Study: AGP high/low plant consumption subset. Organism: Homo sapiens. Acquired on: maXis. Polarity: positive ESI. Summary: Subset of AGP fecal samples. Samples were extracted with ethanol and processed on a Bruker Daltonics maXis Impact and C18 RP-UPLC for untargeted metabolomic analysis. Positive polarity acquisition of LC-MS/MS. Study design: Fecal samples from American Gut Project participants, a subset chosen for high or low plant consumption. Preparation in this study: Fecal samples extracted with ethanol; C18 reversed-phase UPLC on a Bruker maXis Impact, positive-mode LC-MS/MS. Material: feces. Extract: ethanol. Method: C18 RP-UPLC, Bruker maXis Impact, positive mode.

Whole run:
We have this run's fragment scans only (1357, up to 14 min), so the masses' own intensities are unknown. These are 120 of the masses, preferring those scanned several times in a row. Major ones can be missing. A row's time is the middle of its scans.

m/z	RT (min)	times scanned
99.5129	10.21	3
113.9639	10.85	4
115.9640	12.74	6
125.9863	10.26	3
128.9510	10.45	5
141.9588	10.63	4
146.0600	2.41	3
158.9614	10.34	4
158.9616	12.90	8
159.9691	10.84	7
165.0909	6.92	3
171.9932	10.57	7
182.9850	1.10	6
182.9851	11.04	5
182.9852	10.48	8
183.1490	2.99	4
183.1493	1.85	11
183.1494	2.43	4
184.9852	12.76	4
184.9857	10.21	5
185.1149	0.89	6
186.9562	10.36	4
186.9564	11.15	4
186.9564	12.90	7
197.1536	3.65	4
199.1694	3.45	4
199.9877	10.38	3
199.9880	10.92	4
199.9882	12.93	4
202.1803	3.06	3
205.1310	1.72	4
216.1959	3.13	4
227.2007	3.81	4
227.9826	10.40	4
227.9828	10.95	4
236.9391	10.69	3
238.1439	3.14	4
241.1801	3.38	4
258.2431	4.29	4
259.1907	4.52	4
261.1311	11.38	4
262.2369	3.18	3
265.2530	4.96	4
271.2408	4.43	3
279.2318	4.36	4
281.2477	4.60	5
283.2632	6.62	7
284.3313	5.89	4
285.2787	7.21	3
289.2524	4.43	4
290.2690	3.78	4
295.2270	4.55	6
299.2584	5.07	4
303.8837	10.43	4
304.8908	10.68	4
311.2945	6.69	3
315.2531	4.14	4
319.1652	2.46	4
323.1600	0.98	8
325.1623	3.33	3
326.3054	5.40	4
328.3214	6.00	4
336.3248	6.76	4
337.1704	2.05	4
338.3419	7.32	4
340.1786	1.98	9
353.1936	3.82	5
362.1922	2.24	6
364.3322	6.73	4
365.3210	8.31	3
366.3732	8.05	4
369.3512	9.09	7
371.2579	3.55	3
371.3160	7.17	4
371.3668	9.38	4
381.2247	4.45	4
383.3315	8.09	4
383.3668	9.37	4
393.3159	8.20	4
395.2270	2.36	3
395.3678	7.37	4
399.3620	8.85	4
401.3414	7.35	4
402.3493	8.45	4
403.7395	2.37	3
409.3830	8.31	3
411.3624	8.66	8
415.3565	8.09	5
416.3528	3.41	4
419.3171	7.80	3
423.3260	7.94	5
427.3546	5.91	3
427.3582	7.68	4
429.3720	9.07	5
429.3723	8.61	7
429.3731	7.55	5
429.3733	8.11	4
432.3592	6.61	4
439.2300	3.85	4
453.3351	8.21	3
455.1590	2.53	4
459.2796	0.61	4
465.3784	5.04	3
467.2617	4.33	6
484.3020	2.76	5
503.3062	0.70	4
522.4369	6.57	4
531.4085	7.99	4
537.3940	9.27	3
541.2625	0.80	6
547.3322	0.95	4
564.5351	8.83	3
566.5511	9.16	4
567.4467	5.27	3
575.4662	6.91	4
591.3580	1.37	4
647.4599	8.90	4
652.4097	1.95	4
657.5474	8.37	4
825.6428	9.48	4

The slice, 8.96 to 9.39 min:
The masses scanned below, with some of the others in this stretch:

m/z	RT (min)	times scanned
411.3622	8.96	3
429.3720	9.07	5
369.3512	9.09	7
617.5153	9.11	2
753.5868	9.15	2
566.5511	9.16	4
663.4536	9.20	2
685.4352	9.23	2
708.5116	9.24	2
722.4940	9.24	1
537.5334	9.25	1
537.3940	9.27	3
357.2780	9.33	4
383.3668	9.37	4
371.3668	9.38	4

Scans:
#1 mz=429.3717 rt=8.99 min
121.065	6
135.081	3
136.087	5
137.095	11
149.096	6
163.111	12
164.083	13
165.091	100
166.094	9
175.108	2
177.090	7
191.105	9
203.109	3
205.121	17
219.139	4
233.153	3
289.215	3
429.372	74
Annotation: Ion C29H49O2+, likely [M+H]+ of C29H48O2; structure open. Confidence 0.72.
Assigned peaks:
  121.065 = C8H9O+
  137.095 = C9H13O+
  149.096 = C10H13O+
  164.083 = C10H12O2+•
  165.091 = C10H13O2+
  429.372 = C29H49O2+ precursor

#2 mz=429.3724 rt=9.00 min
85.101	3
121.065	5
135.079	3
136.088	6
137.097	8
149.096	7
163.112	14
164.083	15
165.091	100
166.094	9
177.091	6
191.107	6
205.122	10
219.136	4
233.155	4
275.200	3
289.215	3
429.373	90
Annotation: Ion C29H49O2+, likely [M+H]+ of C29H48O2; structure open. Confidence 0.73. Likely class: Prenol lipids.
Assigned peaks:
  121.065 = C8H9O+
  137.097 = C9H13O+
  149.096 = C10H13O+
  163.112 = C11H15O+
  164.083 = C10H12O2+•
  165.091 = C10H13O2+
  177.091 = C11H13O2+
  191.107 = C12H15O2+
  205.122 = C13H17O2+
  429.373 = C29H49O2+ precursor

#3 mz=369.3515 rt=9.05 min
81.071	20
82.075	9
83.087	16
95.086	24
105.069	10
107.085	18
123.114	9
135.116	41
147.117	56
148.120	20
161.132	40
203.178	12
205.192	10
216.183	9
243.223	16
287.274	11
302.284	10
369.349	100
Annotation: Fragments with one fitting formula: 161.132 C12H17+, 147.117 C11H15+, 95.086 C7H11+. Formula: undetermined. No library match.

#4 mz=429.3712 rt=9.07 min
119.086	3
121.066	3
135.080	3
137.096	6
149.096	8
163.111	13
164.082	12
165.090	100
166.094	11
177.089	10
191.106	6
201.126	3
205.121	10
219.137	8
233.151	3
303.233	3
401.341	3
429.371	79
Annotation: Ion C29H49O2+, likely [M+H]+ of C29H48O2; structure open. Confidence 0.73. Likely class: Prenol lipids.
Assigned peaks:
  137.096 = C9H13O+
  149.096 = C10H13O+
  163.111 = C11H15O+
  165.090 = C10H13O2+
  191.106 = C12H15O2+
  429.371 = C29H49O2+ precursor

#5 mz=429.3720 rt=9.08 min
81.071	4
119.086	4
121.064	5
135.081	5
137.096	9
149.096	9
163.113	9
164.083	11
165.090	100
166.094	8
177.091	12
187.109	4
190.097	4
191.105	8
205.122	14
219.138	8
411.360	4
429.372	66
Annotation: Ion C29H49O2+, likely [M+H]+ of C29H48O2; structure open. Confidence 0.72. Likely class: Prenol lipids.
Assigned peaks:
  121.064 = C8H9O+
  135.081 = C9H11O+
  137.096 = C9H13O+
  149.096 = C10H13O+
  163.113 = C11H15O+
  164.083 = C10H12O2+•
  165.090 = C10H13O2+
  177.091 = C11H13O2+
  205.122 = C13H17O2+
  219.138 = C14H19O2+
  429.372 = C29H49O2+ precursor

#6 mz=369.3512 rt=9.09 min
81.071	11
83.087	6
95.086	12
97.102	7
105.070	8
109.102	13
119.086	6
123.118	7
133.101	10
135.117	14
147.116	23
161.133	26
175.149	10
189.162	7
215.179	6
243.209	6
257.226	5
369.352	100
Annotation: Tentatively Cholesterol, CC(C)CCCC(C)C1CCC2C3CC=C4CC(O)CCC4(C)C3CCC12C (C27H46O, [M+H-H2O]+). Confidence 0.60. Likely class: Steroids and steroid derivatives.
Ranked candidates for C27H46O [M+H-H2O]+:
  Cholesterol, CC(C)CCCC(C)C1CCC2C3CC=C4CC(O)CCC4(C)C3CCC12C (0.60)
  other (0.40)
Assigned peaks:
  81.071 = C6H9+
  83.087 = C6H11+
  95.086 = C7H11+
  97.102 = C7H13+
  105.070 = C8H9+
  109.102 = C8H13+
  119.086 = C9H11+
  123.118 = C9H15+
  133.101 = C10H13+
  135.117 = C10H15+
  161.133 = C12H17+
  175.149 = C13H19+
  215.179 = C16H23+
  257.226 = C19H29+
  369.352 = C27H45+ precursor

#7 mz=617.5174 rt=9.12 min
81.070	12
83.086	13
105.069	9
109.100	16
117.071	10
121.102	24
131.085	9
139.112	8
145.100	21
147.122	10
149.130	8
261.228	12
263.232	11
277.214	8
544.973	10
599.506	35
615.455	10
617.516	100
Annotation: Losses from the precursor: H2O to 599.506. Fragments with one fitting formula: 139.112 C9H15O+, 105.069 C8H9+, 83.086 C6H11+, 81.070 C6H9+. Formula: undetermined. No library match.

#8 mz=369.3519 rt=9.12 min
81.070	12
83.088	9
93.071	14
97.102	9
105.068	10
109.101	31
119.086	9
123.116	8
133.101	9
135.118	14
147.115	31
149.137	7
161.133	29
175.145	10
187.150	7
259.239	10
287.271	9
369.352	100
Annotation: Ion formula C27H45+; adduct and structure open. A better scan would help confirm this.

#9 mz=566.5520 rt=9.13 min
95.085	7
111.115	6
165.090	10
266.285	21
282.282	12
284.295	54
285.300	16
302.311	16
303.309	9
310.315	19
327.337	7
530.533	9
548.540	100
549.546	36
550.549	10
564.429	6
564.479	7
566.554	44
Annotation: A weak lead: Cer 36:1;O2, C36H71NO3, [M+H]+. A better scan would help confirm this. Confidence 0.69.
Assigned peaks:
  95.085 = C7H11+
  266.285 = C18H36N+
  284.295 = C18H38NO+
  530.533 = C36H68NO+
  548.540 = C36H70NO2+
  566.554 = C36H72NO3+ precursor

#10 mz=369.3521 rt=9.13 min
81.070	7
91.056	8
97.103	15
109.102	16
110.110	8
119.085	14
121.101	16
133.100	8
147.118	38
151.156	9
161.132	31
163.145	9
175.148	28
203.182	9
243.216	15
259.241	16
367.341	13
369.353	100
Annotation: Ion formula C27H45+; adduct and structure open. A better scan would help confirm this.

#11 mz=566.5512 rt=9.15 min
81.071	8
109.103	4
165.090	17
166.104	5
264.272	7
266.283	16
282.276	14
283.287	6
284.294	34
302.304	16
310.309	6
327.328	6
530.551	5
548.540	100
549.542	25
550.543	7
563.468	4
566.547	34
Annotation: A weak lead: Cer 36:1;O2, C36H71NO3, [M+H]+. A better scan would help confirm this. Confidence 0.69.
Assigned peaks:
  81.071 = C6H9+
  284.294 = C18H38NO+
  302.304 = C18H40NO2+
  548.540 = C36H70NO2+
  566.547 = C36H72NO3+ precursor

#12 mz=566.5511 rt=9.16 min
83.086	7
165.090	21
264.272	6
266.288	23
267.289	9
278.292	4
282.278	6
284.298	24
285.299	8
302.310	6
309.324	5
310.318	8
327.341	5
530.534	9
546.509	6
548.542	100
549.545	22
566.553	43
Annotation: A weak lead: Cer 36:1;O2, C36H71NO3, [M+H]+. A better scan would help confirm this. Confidence 0.69.
Assigned peaks:
  83.086 = C6H11+
  548.542 = C36H70NO2+
  566.553 = C36H72NO3+ precursor

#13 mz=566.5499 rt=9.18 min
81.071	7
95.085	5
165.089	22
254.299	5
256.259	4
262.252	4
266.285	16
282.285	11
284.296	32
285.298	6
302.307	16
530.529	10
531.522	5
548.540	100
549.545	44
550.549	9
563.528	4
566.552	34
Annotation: A weak lead: Cer 36:1;O2, C36H71NO3, [M+H]+. A better scan would help confirm this. Confidence 0.69.
Assigned peaks:
  81.071 = C6H9+
  95.085 = C7H11+
  262.252 = C18H32N+
  266.285 = C18H36N+
  284.296 = C18H38NO+
  530.529 = C36H68NO+
  548.540 = C36H70NO2+
  566.552 = C36H72NO3+ precursor

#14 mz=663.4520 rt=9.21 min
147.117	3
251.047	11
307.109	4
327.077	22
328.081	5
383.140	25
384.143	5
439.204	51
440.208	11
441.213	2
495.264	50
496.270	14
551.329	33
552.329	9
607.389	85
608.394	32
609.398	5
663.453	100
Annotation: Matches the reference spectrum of Tris(2,4-di-tert-butylphenyl)phosphate. Formula C42H63O4P, ion [M+H]+, structure CC(C)(C)c1ccc(OP(=O)(Oc2ccc(C(C)(C)C)cc2C(C)(C)C)Oc2ccc(C(C)(C)C)cc2C(C)(C)C)c(C(C)(C)C)c1.
Assigned peaks:
  327.077 = C18H16O4P+
  383.140 = C22H24O4P+
  439.204 = C26H32O4P+
  495.264 = C30H40O4P+
  551.329 = C34H48O4P+
  607.389 = C38H56O4P+
  663.453 = C42H64O4P+ precursor

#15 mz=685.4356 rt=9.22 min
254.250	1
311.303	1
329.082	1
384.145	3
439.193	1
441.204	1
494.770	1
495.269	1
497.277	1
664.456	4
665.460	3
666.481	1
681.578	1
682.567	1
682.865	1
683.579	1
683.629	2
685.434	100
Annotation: Elutes with scan 14, and together they fit one molecule, C42H63O4P, as [M+H]+ there and [M+Na]+ here. That would make the ion C42H63NaO4P+.

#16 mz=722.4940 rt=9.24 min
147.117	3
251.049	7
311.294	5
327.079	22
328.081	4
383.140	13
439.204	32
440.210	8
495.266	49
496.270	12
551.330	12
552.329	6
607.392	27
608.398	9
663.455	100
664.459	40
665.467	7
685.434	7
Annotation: Ion formula probably C44H69NO5P+. Confidence 0.58.
Assigned peaks:
  311.294 = C20H39O2+
  327.079 = C18H16O4P+
  383.140 = C22H24O4P+
  439.204 = C26H32O4P+
  495.266 = C30H40O4P+
  551.330 = C34H48O4P+
  607.392 = C38H56O4P+
  663.455 = C42H64O4P+
  665.467 = C42H66O4P+

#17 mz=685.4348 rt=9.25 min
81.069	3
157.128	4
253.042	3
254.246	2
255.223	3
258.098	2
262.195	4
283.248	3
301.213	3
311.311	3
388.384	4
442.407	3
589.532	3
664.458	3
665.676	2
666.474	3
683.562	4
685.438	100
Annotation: Elutes with scan 14, and together they fit one molecule, C42H63O4P, as [M+H]+ there and [M+Na]+ here. So this ion is probably C42H63NaO4P+.

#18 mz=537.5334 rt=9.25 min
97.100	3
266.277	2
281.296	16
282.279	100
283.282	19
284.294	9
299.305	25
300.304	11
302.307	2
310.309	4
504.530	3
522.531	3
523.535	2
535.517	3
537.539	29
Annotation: Tentatively N-[2-(hexadecanoylamino)ethyl]hexadecanamide, CCCCCCCCCCCCCCCC(=O)NCCNC(=O)CCCCCCCCCCCCCCC or a related isomer (C34H68N2O2, [M+H]+). Confidence 0.65. Likely class: Fatty Acyls.
Assigned peaks:
  281.296 = C18H37N2+
  282.279 = C18H36NO+
  299.305 = C18H39N2O+
  537.539 = C34H69N2O2+ precursor

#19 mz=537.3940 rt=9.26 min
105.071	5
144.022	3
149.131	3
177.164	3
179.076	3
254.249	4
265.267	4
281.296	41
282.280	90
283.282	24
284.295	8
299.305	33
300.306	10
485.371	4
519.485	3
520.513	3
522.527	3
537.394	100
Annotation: Ion formula probably C35H53O4+. A better scan would help confirm this. Much of the strong signal is not assigned to this ion.

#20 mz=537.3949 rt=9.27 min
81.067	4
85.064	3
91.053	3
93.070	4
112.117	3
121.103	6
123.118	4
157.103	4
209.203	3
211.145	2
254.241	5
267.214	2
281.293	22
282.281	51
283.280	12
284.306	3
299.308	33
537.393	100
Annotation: Ion formula probably C35H53O4+. A better scan would help confirm this.

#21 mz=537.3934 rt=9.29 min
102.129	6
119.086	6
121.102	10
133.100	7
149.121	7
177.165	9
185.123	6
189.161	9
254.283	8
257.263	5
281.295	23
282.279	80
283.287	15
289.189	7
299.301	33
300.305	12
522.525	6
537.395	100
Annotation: Ion formula probably C35H53O4+. A better scan would help confirm this. Much of the strong signal is not assigned to this ion.

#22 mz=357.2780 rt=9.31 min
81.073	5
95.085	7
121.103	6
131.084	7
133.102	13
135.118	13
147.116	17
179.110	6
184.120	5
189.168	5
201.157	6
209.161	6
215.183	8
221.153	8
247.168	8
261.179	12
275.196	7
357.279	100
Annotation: Ion formula C24H37O2+; adduct and structure open.

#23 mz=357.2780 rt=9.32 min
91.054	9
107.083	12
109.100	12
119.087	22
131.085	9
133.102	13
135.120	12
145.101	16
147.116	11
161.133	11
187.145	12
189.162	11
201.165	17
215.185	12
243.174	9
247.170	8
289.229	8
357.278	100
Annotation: Ion formula C24H37O2+; adduct and structure open.

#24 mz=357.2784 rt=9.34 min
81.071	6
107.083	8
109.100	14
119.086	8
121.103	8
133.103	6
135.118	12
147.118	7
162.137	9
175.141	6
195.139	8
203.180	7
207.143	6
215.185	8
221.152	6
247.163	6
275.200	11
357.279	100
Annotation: Ion formula C24H37O2+; adduct and structure open.

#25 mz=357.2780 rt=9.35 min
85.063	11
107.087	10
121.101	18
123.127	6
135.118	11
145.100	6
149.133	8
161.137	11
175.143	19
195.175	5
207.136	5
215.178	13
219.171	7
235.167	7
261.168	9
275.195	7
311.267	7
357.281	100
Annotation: Ion formula C24H37O2+; adduct and structure open.

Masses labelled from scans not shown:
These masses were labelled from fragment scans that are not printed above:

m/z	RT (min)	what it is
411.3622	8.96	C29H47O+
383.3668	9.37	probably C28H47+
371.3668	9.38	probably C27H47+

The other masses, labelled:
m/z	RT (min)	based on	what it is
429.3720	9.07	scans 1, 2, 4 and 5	probably C29H48O2 [M+H]+
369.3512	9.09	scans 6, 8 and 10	tentatively Cholesterol, C27H46O [M+H-H2O]+
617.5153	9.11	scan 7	unknown
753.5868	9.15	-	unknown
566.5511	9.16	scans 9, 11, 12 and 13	tentatively Cer 36:1;O2, C36H71NO3 [M+H]+
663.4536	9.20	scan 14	putatively Tris(2,4-di-tert-butylphenyl)phosphate, C42H63O4P [M+H]+, usually a lab contaminant
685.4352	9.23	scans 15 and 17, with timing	probably [M+Na]+ of the molecule that gives 663.4536 (putatively Tris(2,4-di-tert-butylphenyl)phosphate), usually a lab contaminant
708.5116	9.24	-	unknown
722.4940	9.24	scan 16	tentatively C44H69NO5P+
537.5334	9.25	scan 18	tentatively N-[2-(hexadecanoylamino)ethyl]hexadecanamide or an isomer, C34H68N2O2 [M+H]+, usually a lab contaminant
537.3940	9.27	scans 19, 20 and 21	tentatively C35H53O4+ (the spectrum may be mixed)
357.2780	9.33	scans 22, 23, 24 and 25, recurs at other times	probably C24H37O2+ (perhaps background, or a peak's tail)

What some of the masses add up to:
- At 9.20 min, 2 masses probably come from one molecule, putatively Tris(2,4-di-tert-butylphenyl)phosphate (C42H63O4P), usually a lab contaminant: 663.4536 [M+H]+ and 685.4352 [M+Na]+.